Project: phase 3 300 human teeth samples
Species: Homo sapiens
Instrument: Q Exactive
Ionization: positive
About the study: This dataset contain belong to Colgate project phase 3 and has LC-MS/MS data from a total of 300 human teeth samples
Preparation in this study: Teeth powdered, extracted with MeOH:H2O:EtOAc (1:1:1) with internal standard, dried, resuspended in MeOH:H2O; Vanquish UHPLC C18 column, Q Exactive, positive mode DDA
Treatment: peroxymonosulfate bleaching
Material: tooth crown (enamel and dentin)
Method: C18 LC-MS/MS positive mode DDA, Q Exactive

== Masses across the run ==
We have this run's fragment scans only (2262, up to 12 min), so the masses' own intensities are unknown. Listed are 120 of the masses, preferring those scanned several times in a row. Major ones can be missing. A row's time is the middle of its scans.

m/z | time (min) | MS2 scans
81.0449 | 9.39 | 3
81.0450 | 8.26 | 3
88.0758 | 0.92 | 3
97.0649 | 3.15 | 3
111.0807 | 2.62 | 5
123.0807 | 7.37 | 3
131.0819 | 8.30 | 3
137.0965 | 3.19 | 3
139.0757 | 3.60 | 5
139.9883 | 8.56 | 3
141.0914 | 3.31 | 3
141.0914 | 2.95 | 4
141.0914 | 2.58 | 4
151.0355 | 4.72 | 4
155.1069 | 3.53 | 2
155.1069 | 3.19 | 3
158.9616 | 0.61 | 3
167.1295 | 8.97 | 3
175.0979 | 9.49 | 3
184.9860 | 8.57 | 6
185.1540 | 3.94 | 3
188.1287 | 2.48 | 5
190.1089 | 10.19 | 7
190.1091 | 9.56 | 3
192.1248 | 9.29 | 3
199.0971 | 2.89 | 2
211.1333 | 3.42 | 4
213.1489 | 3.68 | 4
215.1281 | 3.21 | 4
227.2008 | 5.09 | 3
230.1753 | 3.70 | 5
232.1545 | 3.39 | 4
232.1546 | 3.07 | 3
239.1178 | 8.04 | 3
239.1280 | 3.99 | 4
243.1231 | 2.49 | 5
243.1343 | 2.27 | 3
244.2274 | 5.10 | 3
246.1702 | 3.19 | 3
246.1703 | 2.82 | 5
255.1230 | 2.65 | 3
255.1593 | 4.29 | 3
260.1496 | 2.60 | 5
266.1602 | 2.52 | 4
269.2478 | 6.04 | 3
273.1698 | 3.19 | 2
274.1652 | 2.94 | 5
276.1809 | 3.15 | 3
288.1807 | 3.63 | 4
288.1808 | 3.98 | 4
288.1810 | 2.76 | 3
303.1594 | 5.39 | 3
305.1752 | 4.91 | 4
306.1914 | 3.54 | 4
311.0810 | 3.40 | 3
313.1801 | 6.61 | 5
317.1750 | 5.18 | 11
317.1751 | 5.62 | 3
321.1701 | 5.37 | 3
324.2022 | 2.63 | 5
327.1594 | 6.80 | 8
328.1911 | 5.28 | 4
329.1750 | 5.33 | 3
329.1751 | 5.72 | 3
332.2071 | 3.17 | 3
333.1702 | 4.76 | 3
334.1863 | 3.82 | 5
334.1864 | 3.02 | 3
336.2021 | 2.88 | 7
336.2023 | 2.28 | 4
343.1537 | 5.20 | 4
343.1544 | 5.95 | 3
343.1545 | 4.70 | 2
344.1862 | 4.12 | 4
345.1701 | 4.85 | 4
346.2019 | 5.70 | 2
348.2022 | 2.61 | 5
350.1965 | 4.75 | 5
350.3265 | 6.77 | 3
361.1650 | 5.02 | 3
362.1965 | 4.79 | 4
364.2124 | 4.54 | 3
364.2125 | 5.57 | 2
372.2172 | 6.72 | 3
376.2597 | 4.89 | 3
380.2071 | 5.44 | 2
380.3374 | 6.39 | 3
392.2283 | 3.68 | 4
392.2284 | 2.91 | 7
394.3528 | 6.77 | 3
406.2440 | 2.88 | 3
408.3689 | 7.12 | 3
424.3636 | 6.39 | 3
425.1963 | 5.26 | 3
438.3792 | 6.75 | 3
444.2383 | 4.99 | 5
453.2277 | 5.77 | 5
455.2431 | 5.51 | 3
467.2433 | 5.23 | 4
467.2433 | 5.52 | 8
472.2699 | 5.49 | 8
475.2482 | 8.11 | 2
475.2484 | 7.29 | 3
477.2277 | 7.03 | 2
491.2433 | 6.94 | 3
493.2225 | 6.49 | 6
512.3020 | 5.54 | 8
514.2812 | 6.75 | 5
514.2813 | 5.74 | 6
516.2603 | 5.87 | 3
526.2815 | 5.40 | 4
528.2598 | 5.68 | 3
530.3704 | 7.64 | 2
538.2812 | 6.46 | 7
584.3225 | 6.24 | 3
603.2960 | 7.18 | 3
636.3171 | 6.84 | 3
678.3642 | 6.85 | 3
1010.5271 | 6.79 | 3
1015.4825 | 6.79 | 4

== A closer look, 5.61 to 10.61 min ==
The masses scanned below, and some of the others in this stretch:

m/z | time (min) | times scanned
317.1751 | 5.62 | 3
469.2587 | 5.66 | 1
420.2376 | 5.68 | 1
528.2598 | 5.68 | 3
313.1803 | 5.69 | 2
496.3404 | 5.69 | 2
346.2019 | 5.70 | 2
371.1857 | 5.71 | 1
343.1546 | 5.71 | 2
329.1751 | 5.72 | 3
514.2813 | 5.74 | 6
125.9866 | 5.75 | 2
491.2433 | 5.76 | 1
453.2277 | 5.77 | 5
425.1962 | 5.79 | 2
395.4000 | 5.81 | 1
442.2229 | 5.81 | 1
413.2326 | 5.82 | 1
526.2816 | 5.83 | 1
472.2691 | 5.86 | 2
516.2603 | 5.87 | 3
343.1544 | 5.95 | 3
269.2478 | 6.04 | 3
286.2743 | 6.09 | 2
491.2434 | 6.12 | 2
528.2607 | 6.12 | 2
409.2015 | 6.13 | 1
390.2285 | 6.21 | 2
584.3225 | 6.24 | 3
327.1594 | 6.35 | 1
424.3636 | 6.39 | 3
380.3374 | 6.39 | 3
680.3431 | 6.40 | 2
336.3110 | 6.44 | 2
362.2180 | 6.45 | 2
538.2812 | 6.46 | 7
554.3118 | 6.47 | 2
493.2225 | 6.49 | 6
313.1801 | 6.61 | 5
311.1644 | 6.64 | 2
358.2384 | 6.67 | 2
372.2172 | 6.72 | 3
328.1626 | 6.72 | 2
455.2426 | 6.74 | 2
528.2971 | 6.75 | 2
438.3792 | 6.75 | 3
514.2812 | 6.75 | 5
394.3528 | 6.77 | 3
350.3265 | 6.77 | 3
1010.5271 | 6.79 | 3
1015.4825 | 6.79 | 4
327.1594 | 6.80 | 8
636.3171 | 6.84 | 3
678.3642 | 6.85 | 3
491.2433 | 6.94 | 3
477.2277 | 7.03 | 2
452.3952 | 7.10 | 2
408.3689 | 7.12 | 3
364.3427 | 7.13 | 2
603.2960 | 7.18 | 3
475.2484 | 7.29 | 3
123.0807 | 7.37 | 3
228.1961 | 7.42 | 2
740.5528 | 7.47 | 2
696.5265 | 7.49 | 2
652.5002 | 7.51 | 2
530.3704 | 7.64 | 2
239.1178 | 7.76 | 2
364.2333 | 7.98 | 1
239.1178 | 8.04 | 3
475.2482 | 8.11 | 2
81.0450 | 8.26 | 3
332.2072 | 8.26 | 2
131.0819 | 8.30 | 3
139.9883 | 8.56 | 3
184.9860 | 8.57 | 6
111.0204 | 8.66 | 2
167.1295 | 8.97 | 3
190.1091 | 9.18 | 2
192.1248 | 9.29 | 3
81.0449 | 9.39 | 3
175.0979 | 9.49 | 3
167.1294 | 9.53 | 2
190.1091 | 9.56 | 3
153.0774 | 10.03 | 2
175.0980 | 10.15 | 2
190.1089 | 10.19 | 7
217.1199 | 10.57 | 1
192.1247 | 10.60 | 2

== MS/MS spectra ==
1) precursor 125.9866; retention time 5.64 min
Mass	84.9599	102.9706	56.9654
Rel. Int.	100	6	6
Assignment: Probably not a sample metabolite as such: calcium adduct ion, CaC3H4NO2+.

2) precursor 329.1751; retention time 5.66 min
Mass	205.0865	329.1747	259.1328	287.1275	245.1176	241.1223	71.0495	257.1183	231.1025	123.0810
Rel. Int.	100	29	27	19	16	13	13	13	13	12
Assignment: Likely formula C20H24O4 ([M+H]+, ion C20H25O4+).
Annotated peaks: 71.0495 C4H7O+; 205.0865 C12H13O3+; 231.1025 C14H15O3+ (loss of C6H10O); 241.1223 C16H17O2+ (loss of C4H8O2); 245.1176 C15H17O3+ (loss of C5H8O); 257.1183 C16H17O3+ (loss of C4H8O); 259.1328 C16H19O3+ (loss of C4H6O); 287.1275 C17H19O4+ (loss of C3H6); 329.1747 precursor

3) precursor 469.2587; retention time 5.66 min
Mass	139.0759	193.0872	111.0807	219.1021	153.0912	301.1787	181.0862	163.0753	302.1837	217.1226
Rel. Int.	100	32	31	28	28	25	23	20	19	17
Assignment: Likely formula C28H36O6 ([M+H]+, ion C28H37O6+). A better scan would help confirm this.
Annotated peaks: 111.0807 C7H11O+; 139.0759 C8H11O2+; 153.0912 C9H13O2+; 163.0753 C10H11O2+; 181.0862 C10H13O3+; 193.0872 C11H13O3+; 217.1226 C14H17O2+; 219.1021 C13H15O3+

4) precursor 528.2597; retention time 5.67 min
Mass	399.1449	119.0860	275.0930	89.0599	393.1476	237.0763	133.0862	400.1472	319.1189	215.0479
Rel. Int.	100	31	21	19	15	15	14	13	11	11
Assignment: Likely formula C29H34O8 ([M+NH4]+, ion C29H38NO8+). A better scan would help confirm this.
Annotated peaks: 119.0860 C9H11+; 237.0763 C12H13O5+; 275.0930 C15H15O5+; 319.1189 C17H19O6+; 399.1449 C22H23O7+

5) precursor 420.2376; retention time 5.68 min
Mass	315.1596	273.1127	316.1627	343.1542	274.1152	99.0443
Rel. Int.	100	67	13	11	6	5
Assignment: Candidate ion formulas, none certain: C23H34NO6+ 0.17. Low-mass fragments fit 99.0443 C5H7O2+.

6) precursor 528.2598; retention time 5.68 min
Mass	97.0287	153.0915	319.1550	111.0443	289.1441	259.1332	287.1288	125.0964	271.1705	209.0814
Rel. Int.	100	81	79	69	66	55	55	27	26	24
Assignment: Likely formula C29H34O8 ([M+NH4]+, ion C29H38NO8+).
Annotated peaks: 97.0287 C5H5O2+; 111.0443 C6H7O2+; 125.0964 C8H13O+; 153.0915 C9H13O2+; 209.0814 C11H13O4+; 259.1332 C16H19O3+; 271.1705 C18H23O2+; 287.1288 C17H19O4+; 289.1441 C17H21O4+; 319.1550 C18H23O5+

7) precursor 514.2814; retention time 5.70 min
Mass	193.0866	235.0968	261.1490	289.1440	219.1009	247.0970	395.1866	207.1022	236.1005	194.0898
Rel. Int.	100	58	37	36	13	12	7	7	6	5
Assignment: Tentative composition C29H40NO7+.
Annotated peaks: 193.0866 C11H13O3+; 207.1022 C12H15O3+; 235.0968 C13H15O4+; 247.0970 C14H15O4+; 261.1490 C16H21O3+; 289.1440 C17H21O4+; 395.1866 C24H27O5+

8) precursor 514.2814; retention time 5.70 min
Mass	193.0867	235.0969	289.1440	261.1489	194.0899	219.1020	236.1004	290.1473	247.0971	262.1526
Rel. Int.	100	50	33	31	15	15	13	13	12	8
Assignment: Tentative composition C29H40NO7+.
Annotated peaks: 193.0867 C11H13O3+; 219.1020 C13H15O3+; 235.0969 C13H15O4+; 247.0971 C14H15O4+; 261.1489 C16H21O3+; 289.1440 C17H21O4+

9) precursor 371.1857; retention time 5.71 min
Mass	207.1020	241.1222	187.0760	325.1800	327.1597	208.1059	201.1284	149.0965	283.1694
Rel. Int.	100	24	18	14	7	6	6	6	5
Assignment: The ion is C22H27O5+.
Annotated peaks: 149.0965 C10H13O+; 187.0760 C12H11O2+; 201.1284 C14H17O+; 207.1020 C12H15O3+; 241.1222 C16H17O2+; 283.1694 C19H23O2+ (loss of C3H4O3); 325.1800 C21H25O3+ (loss of CH2O2); 327.1597 C20H23O4+ (loss of C2H4O)

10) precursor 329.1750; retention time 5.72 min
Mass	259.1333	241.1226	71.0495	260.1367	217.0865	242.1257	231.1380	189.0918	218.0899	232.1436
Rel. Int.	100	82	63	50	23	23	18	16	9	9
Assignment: Likely formula C20H24O4 ([M+H]+, ion C20H25O4+).
Annotated peaks: 71.0495 C4H7O+; 189.0918 C12H13O2+; 217.0865 C13H13O3+; 231.1380 C15H19O2+ (loss of C5H6O2); 241.1226 C16H17O2+ (loss of C4H8O2); 259.1333 C16H19O3+ (loss of C4H6O)

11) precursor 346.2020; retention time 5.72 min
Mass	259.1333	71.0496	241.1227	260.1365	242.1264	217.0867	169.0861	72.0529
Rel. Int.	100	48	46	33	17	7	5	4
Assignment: Appears at about the same time as scan 2, and together they fit one molecule, C20H24O4, as [M+H]+ there and [M+NH4]+ here. The ion is then C20H28NO4+.
Ranked candidates for C20H24O4 [M+NH4]+: (4-butanoyloxy-2,3-dimethylnaphthalen-1-yl) butanoate, CCCC(=O)Oc1c(C)c(C)c(OC(=O)CCC)c2ccccc12 7%; Cc1c(C)c(OC(=O)C(C)C)c2ccccc2c1OC(=O)C(C)C 6%; CCc1cc(OC(=O)C(C)C)c2ccccc2c1OC(=O)C(C)C 3%; something else 84%
Annotated peaks: 71.0496 C4H7O+; 169.0861 C9H13O3+; 217.0867 C13H13O3+; 241.1227 C16H17O2+; 259.1333 C16H19O3+ (loss of C4H9NO)

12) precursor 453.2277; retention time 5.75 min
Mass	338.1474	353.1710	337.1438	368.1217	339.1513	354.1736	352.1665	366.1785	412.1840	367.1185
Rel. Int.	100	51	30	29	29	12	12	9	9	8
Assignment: Tentative composition C27H33O6+. A better scan would help confirm this. Some main peaks are unassigned, so the spectrum may be mixed.

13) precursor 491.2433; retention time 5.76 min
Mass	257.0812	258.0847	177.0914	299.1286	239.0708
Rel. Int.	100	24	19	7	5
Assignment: Likely formula C30H34O6 ([M+H]+, ion C30H35O6+).
Annotated peaks: 177.0914 C11H13O2+; 239.0708 C15H11O3+; 257.0812 C15H13O4+; 299.1286 C18H19O4+

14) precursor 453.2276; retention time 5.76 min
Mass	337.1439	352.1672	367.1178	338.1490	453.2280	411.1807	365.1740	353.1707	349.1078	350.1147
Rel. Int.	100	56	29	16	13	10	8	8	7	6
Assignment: Likely formula C27H32O6 ([M+H]+, ion C27H33O6+).
Annotated peaks: 337.1439 C21H21O4+; 352.1672 C22H24O4+•; 367.1178 C21H19O6+ (loss of C6H14); 411.1807 C24H27O6+ (loss of C3H6); 453.2280 precursor

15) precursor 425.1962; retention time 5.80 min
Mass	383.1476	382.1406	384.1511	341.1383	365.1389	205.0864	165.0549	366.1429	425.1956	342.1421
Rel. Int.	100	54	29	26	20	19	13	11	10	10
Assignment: Tentative composition C25H29O6+.

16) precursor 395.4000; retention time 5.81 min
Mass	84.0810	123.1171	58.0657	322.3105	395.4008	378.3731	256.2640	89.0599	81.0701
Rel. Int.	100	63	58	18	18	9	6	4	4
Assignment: [M+H]+ of C25H50N2O; probably N-(2,2,6,6-tetramethylpiperidin-4-yl)hexadecanamide, CCCCCCCCCCCCCCCC(=O)NC1CC(C)(C)NC(C)(C)C1 or a near isomer. Class: Fatty Acyls.
Annotated peaks: 58.0657 C3H8N+; 81.0701 C6H9+; 84.0810 C5H10N+; 123.1171 C9H15+; 256.2640 C16H34NO+; 322.3105 C21H40NO+ (loss of C4H11N); 378.3731 C25H48NO+ (loss of NH3); 395.4008 precursor

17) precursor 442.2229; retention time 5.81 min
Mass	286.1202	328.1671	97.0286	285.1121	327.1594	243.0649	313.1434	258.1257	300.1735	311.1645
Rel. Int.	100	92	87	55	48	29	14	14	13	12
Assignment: Likely formula C25H28O6 ([M+NH4]+, ion C25H32NO6+).
Annotated peaks: 97.0286 C5H5O2+; 243.0649 C14H11O4+; 258.1257 C16H18O3+•; 285.1121 C17H17O4+; 286.1202 C17H18O4+•; 300.1735 C19H24O3+•; 311.1645 C20H23O3+; 313.1434 C19H21O4+; 327.1594 C20H23O4+; 328.1671 C20H24O4+•

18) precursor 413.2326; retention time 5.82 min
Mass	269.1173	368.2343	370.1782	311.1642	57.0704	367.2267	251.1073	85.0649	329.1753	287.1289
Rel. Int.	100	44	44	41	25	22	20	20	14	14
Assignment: Likely formula C25H32O5 ([M+H]+, ion C25H33O5+).
Annotated peaks: 57.0704 C4H9+; 85.0649 C5H9O+; 251.1073 C17H15O2+; 269.1173 C17H17O3+; 287.1289 C17H19O4+; 311.1642 C20H23O3+; 329.1753 C20H25O4+ (loss of C5H8O); 367.2267 C24H31O3+ (loss of CH2O2); 370.1782 C22H26O5+•

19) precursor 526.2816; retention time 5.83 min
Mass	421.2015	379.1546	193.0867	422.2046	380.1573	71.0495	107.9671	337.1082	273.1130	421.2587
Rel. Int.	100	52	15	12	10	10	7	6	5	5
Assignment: Candidate ion formulas, none certain: C30H40NO7+ 0.15. Low-mass fragments fit 71.0495 C4H7O+.

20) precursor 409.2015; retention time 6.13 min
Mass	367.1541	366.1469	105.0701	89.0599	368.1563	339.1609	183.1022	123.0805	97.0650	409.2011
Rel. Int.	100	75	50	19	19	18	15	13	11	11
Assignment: Tentative composition C25H29O5+.
Ranked candidates for C25H28O5 [M+H]+: CCCc1cc2c(=O)c(-c3ccc4c(c3)OCCO4)c(CC)oc2cc1OC(C)C 18%; CCCc1cc2c(=O)c(-c3ccc4c(c3)OCO4)c(CCC)oc2cc1OC(C)C 6%; CCCc1oc2cc(OC(C)C)c(CC)cc2c(=O)c1-c1ccc2c(c1)OCCO2 6%; something else 70%
Annotated peaks: 97.0650 C6H9O+; 105.0701 C8H9+; 183.1022 C10H15O3+; 339.1609 C21H23O4+ (loss of C4H6O); 366.1469 C22H22O5+•; 367.1541 C22H23O5+ (loss of C3H6); 409.2011 precursor

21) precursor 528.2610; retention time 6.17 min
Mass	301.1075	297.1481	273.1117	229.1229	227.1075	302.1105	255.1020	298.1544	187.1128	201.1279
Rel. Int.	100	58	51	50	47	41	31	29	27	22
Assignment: Tentative composition C29H38NO8+. A better scan would help confirm this.
Annotated peaks: 187.1128 C13H15O+; 201.1279 C14H17O+; 227.1075 C15H15O2+; 229.1229 C15H17O2+; 255.1020 C16H15O3+; 301.1075 C17H17O5+

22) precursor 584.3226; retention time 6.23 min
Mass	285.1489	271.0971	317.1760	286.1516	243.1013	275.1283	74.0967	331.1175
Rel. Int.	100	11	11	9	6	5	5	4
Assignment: Tentative composition C33H46NO8+.
Annotated peaks: 74.0967 C4H12N+; 243.1013 C15H15O3+; 271.0971 C16H15O4+; 275.1283 C16H19O4+; 285.1489 C18H21O3+; 317.1760 C19H25O4+; 331.1175 C18H19O6+

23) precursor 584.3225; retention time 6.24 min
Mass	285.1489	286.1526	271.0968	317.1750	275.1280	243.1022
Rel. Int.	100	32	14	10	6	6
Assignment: Tentative composition C33H46NO8+.
Annotated peaks: 243.1022 C15H15O3+; 271.0968 C16H15O4+; 275.1280 C16H19O4+; 285.1489 C18H21O3+; 317.1750 C19H25O4+

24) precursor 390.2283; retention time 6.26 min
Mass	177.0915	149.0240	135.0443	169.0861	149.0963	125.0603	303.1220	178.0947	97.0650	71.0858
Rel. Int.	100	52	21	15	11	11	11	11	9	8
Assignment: Tentative composition C22H32NO5+.
Ranked candidates for C22H28O5 [M+NH4]+: Pyrethrin II, C=CC=CCC1=C(C)C(OC(=O)C2C(C=C(C)C(=O)OC)C2(C)C)CC1=O 15%; something else 85%
Annotated peaks: 71.0858 C5H11+; 97.0650 C6H9O+; 125.0603 C7H9O2+; 135.0443 C8H7O2+; 149.0240 C8H5O3+; 149.0963 C10H13O+; 169.0861 C9H13O3+; 177.0915 C11H13O2+

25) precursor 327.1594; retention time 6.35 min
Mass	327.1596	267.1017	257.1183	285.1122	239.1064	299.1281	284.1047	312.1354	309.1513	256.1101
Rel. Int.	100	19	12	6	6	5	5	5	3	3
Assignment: Likely formula C20H22O4 ([M+H]+, ion C20H23O4+).
Ranked candidates for C20H22O4 [M+H]+: Uncinatone, CC1=C(C)C2=CC(=O)c3c(O)c4c(c(O)c3C2(C)CC1)OC(C)C4 11%; CC(C)c1ccc2c(c1O)C(=O)CC1C3=C(CCC21C)COC3=O 6%; 5,5-Diisopropyl-2,2'-dimethylbiphenyl-3,3',4,4'-tetrone, CC1=C(C2=C(C)C(=O)C(=O)C(C(C)C)=C2)C=C(C(C)C)C(=O)C1=O 4%; CC(C)c1cc2c(c(O)c1O)C=C1C=CC(=O)C(C)(C)C1CC2=O 3%; something else 76%
Annotated peaks: 239.1064 C16H15O2+ (loss of C4H8O2); 256.1101 C16H16O3+•; 257.1183 C16H17O3+ (loss of C4H6O); 267.1017 C17H15O3+ (loss of C3H8O); 284.1047 C17H16O4+•; 285.1122 C17H17O4+ (loss of C3H6); 299.1281 C18H19O4+ (loss of C2H4); 327.1596 precursor

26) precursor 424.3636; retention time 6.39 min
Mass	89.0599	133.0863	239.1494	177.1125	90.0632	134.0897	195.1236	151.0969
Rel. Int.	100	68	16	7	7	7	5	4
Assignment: [M+NH4]+ of C22H46O6; probably Laureth-5, CCCCCCCCCCCCOCCOCCOCCOCCOCCO or a near isomer. Class: Organooxygen compounds.
Ranked candidates for C22H46O6 [M+NH4]+: Laureth-5, CCCCCCCCCCCCOCCOCCOCCOCCOCCO 49%; CCCCCCCCCCC(C)OCCOCCOCCOCCOCCO 17%; CCCCCCCCCC(CC)OCCOCCOCCOCCOCCO 9%; CCCCCCCC(CCCC)OCCOCCOCCOCCOCCO 4%; something else 21%
Annotated peaks: 151.0969 C6H15O4+; 195.1236 C8H19O5+; 239.1494 C10H23O6+

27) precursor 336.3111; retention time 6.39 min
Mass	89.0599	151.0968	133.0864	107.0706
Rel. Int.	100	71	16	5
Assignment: [M+NH4]+ of C18H38O4; probably Triethylene Glycol Monododecyl Ether, CCCCCCCCCCCCOCCOCCOCCO or a near isomer. Class: Organooxygen compounds.
Annotated peaks: 107.0706 C4H11O3+; 151.0968 C6H15O4+

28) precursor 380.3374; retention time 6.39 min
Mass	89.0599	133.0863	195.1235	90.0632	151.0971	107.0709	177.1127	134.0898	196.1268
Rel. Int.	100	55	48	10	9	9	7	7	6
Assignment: [M+NH4]+ of C20H42O5; a weak lead is 3,6,9,12-Tetraoxatetracosan-1-ol, CCCCCCCCCCCCOCCOCCOCCOCCO or something close to it. Class: Organooxygen compounds.
Annotated peaks: 107.0709 C4H11O3+; 151.0971 C6H15O4+; 195.1235 C8H19O5+

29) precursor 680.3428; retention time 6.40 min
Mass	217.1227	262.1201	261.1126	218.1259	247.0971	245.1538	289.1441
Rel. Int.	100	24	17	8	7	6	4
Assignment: Tentative composition C38H50NO10+. A better scan would help confirm this.
Annotated peaks: 217.1227 C14H17O2+; 245.1538 C16H21O2+; 247.0971 C14H15O4+; 261.1126 C15H17O4+; 262.1201 C15H18O4+•; 289.1441 C17H21O4+

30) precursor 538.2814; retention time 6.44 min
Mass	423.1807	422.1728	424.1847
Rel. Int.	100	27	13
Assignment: Candidate ion formulas, none certain: C31H40NO7+ 0.25.

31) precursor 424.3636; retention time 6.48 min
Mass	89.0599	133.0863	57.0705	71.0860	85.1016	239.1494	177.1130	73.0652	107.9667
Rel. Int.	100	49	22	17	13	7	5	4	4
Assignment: [M+NH4]+ of C22H46O6; a weak lead is Laureth-5, CCCCCCCCCCCCOCCOCCOCCOCCOCCO or something close to it. Class: Organooxygen compounds.
Annotated peaks: 57.0705 C4H9+; 71.0860 C5H11+; 73.0652 C4H9O+; 85.1016 C6H13+; 239.1494 C10H23O6+

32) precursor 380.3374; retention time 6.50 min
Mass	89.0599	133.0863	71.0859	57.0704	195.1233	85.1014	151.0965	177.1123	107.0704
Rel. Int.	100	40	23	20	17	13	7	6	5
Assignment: [M+NH4]+ of C20H42O5; probably 3,6,9,12-Tetraoxatetracosan-1-ol, CCCCCCCCCCCCOCCOCCOCCOCCO or a near isomer. Class: Organooxygen compounds.
Annotated peaks: 57.0704 C4H9+; 71.0859 C5H11+; 85.1014 C6H13+; 107.0704 C4H11O3+; 151.0965 C6H15O4+; 195.1233 C8H19O5+

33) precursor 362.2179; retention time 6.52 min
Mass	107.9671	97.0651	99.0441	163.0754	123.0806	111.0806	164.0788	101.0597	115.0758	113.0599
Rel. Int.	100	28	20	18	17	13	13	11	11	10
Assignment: Tentative composition C17H32NO7+.
Annotated peaks: 97.0651 C6H9O+; 99.0441 C5H7O2+; 101.0597 C5H9O2+; 111.0806 C7H11O+; 113.0599 C6H9O2+; 115.0758 C6H11O2+; 163.0754 C10H11O2+

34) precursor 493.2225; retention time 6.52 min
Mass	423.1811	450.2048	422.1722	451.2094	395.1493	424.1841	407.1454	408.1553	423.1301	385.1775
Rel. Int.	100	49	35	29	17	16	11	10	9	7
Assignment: Not annotated.

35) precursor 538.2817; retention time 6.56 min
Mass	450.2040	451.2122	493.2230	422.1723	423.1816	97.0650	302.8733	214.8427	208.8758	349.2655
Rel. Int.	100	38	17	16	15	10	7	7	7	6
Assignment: Candidate ion formulas, none certain: C31H40NO7+ 0.15. Low-mass fragments fit 97.0650 C6H9O+.

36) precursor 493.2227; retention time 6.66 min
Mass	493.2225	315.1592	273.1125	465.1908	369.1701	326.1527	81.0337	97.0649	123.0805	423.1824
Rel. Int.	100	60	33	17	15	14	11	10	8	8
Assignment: Precursor ion composition C29H33O7+; no structure assigned.
Annotated peaks: 81.0337 C5H5O+; 97.0649 C6H9O+; 273.1125 C16H17O4+; 315.1592 C19H23O4+; 326.1527 C20H22O4+•; 369.1701 C22H25O5+; 423.1824 C25H27O6+ (loss of C4H6O); 465.1908 C27H29O7+ (loss of C2H4); 493.2225 precursor

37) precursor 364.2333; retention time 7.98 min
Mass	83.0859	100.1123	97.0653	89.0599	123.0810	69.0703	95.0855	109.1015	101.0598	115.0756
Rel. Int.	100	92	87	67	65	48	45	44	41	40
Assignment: Tentative composition C17H34NO7+.
Annotated peaks: 69.0703 C5H9+; 83.0859 C6H11+; 89.0599 C4H9O2+; 95.0855 C7H11+; 97.0653 C6H9O+; 100.1123 C6H14N+; 101.0598 C5H9O2+; 109.1015 C8H13+; 115.0756 C6H11O2+

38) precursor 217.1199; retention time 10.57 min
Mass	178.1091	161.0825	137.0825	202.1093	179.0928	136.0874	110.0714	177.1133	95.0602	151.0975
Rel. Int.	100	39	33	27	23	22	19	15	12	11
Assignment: The ion is C10H13N6+. Another ion of the same compound would help confirm this.
Annotated peaks: 95.0602 C5H7N2+; 110.0714 C5H8N3+; 136.0874 C7H10N3+ (loss of C3H3N3); 137.0825 C6H9N4+ (loss of C4H4N2); 151.0975 C7H11N4+ (loss of C3H2N2); 161.0825 C8H9N4+ (loss of C2H4N2); 178.1091 C8H12N5+ (loss of C2HN)

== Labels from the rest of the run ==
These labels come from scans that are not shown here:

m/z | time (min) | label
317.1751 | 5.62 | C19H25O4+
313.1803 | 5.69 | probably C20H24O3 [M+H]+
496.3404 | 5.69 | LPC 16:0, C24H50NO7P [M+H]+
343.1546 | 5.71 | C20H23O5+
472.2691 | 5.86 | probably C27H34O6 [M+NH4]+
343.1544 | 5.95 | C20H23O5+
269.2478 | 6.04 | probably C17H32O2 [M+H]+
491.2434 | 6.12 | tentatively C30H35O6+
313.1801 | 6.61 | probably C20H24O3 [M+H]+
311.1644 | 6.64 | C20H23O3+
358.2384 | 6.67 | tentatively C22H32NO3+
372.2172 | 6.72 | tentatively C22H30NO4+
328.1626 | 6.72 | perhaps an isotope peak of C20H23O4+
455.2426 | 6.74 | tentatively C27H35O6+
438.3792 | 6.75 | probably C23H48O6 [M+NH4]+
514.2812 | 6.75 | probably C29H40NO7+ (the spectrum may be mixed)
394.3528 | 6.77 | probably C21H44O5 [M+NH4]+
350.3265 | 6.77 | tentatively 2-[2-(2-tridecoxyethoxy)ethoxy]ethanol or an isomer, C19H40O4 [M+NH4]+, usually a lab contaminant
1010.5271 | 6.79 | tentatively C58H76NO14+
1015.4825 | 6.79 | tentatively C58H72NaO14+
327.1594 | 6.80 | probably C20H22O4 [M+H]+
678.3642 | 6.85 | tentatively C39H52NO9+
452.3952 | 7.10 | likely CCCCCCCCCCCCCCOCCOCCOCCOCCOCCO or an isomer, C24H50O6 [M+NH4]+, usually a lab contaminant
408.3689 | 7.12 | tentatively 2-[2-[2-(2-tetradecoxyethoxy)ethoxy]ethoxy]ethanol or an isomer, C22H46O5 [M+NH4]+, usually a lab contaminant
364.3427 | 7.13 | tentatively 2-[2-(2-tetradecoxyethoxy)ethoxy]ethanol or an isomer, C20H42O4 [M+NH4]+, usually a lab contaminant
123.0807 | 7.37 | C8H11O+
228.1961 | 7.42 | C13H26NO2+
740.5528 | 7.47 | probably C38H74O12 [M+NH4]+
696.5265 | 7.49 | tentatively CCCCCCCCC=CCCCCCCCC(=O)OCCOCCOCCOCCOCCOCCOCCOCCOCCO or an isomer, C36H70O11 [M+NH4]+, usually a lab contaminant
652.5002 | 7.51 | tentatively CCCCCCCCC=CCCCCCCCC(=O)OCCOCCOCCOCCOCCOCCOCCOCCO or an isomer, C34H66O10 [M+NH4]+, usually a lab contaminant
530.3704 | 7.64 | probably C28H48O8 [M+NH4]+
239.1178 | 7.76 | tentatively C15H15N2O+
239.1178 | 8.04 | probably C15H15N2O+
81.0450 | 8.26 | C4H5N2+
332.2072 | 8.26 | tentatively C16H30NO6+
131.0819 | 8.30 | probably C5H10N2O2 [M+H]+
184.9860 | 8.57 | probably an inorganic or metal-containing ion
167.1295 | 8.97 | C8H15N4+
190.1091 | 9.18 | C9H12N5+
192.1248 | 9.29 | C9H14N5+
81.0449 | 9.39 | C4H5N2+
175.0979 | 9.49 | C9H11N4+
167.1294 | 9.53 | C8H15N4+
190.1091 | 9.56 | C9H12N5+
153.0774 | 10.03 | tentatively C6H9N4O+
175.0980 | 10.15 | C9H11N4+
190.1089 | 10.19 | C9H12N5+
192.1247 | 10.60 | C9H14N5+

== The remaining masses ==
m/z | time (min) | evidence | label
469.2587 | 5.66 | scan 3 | probably C28H36O6 [M+H]+
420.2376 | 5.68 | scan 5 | no label
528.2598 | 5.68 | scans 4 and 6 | probably C29H34O8 [M+NH4]+
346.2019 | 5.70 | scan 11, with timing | probably [M+NH4]+ of the molecule that gives 329.1751 (C20H24O4)
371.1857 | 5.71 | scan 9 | C22H27O5+
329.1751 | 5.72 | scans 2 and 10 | probably C20H24O4 [M+H]+
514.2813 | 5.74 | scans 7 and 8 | tentatively C29H40NO7+
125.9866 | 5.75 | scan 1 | probably a calcium adduct ion
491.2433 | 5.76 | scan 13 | probably C30H34O6 [M+H]+
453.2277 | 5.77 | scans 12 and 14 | probably C27H32O6 [M+H]+
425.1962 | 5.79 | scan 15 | tentatively C25H29O6+
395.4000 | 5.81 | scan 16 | likely N-(2,2,6,6-tetramethylpiperidin-4-yl)hexadecanamide or an isomer, C25H50N2O [M+H]+, usually a lab contaminant
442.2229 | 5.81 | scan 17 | probably C25H28O6 [M+NH4]+
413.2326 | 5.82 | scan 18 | probably C25H32O5 [M+H]+
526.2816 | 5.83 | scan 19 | no label
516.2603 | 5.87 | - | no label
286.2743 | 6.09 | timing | probably [M+NH4]+ of the molecule that gives 269.2478 (C17H32O2)
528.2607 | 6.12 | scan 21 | tentatively C29H38NO8+
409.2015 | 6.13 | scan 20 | tentatively C25H29O5+
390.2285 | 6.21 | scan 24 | tentatively C22H32NO5+
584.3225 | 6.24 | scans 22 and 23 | tentatively C33H46NO8+
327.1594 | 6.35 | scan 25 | probably C20H22O4 [M+H]+
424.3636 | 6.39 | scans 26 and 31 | likely Laureth-5 or an isomer, C22H46O6 [M+NH4]+, usually a lab contaminant
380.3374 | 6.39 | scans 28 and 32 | likely 3,6,9,12-Tetraoxatetracosan-1-ol or an isomer, C20H42O5 [M+NH4]+, usually a lab contaminant
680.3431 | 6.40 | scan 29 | tentatively C38H50NO10+
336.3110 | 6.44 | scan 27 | likely Triethylene Glycol Monododecyl Ether or an isomer, C18H38O4 [M+NH4]+, usually a lab contaminant
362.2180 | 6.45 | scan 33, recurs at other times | tentatively C17H32NO7+ (perhaps background, or a peak's tail)
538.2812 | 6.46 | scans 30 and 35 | no label
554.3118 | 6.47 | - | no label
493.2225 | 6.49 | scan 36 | C29H33O7+
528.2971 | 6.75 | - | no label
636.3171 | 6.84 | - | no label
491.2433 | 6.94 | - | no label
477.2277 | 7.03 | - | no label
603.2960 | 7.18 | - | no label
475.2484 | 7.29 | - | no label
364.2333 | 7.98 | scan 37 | tentatively C17H34NO7+
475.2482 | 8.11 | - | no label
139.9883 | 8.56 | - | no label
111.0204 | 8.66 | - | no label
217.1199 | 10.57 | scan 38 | probably C10H13N6+

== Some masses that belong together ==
- At 5.72 min, 2 masses probably come from one molecule, C20H24O4: 329.1751 [M+H]+ and 346.2019 [M+NH4]+.
- At 6.04 min, 2 masses probably come from one molecule, C17H32O2: 269.2478 [M+H]+ and 286.2743 [M+NH4]+.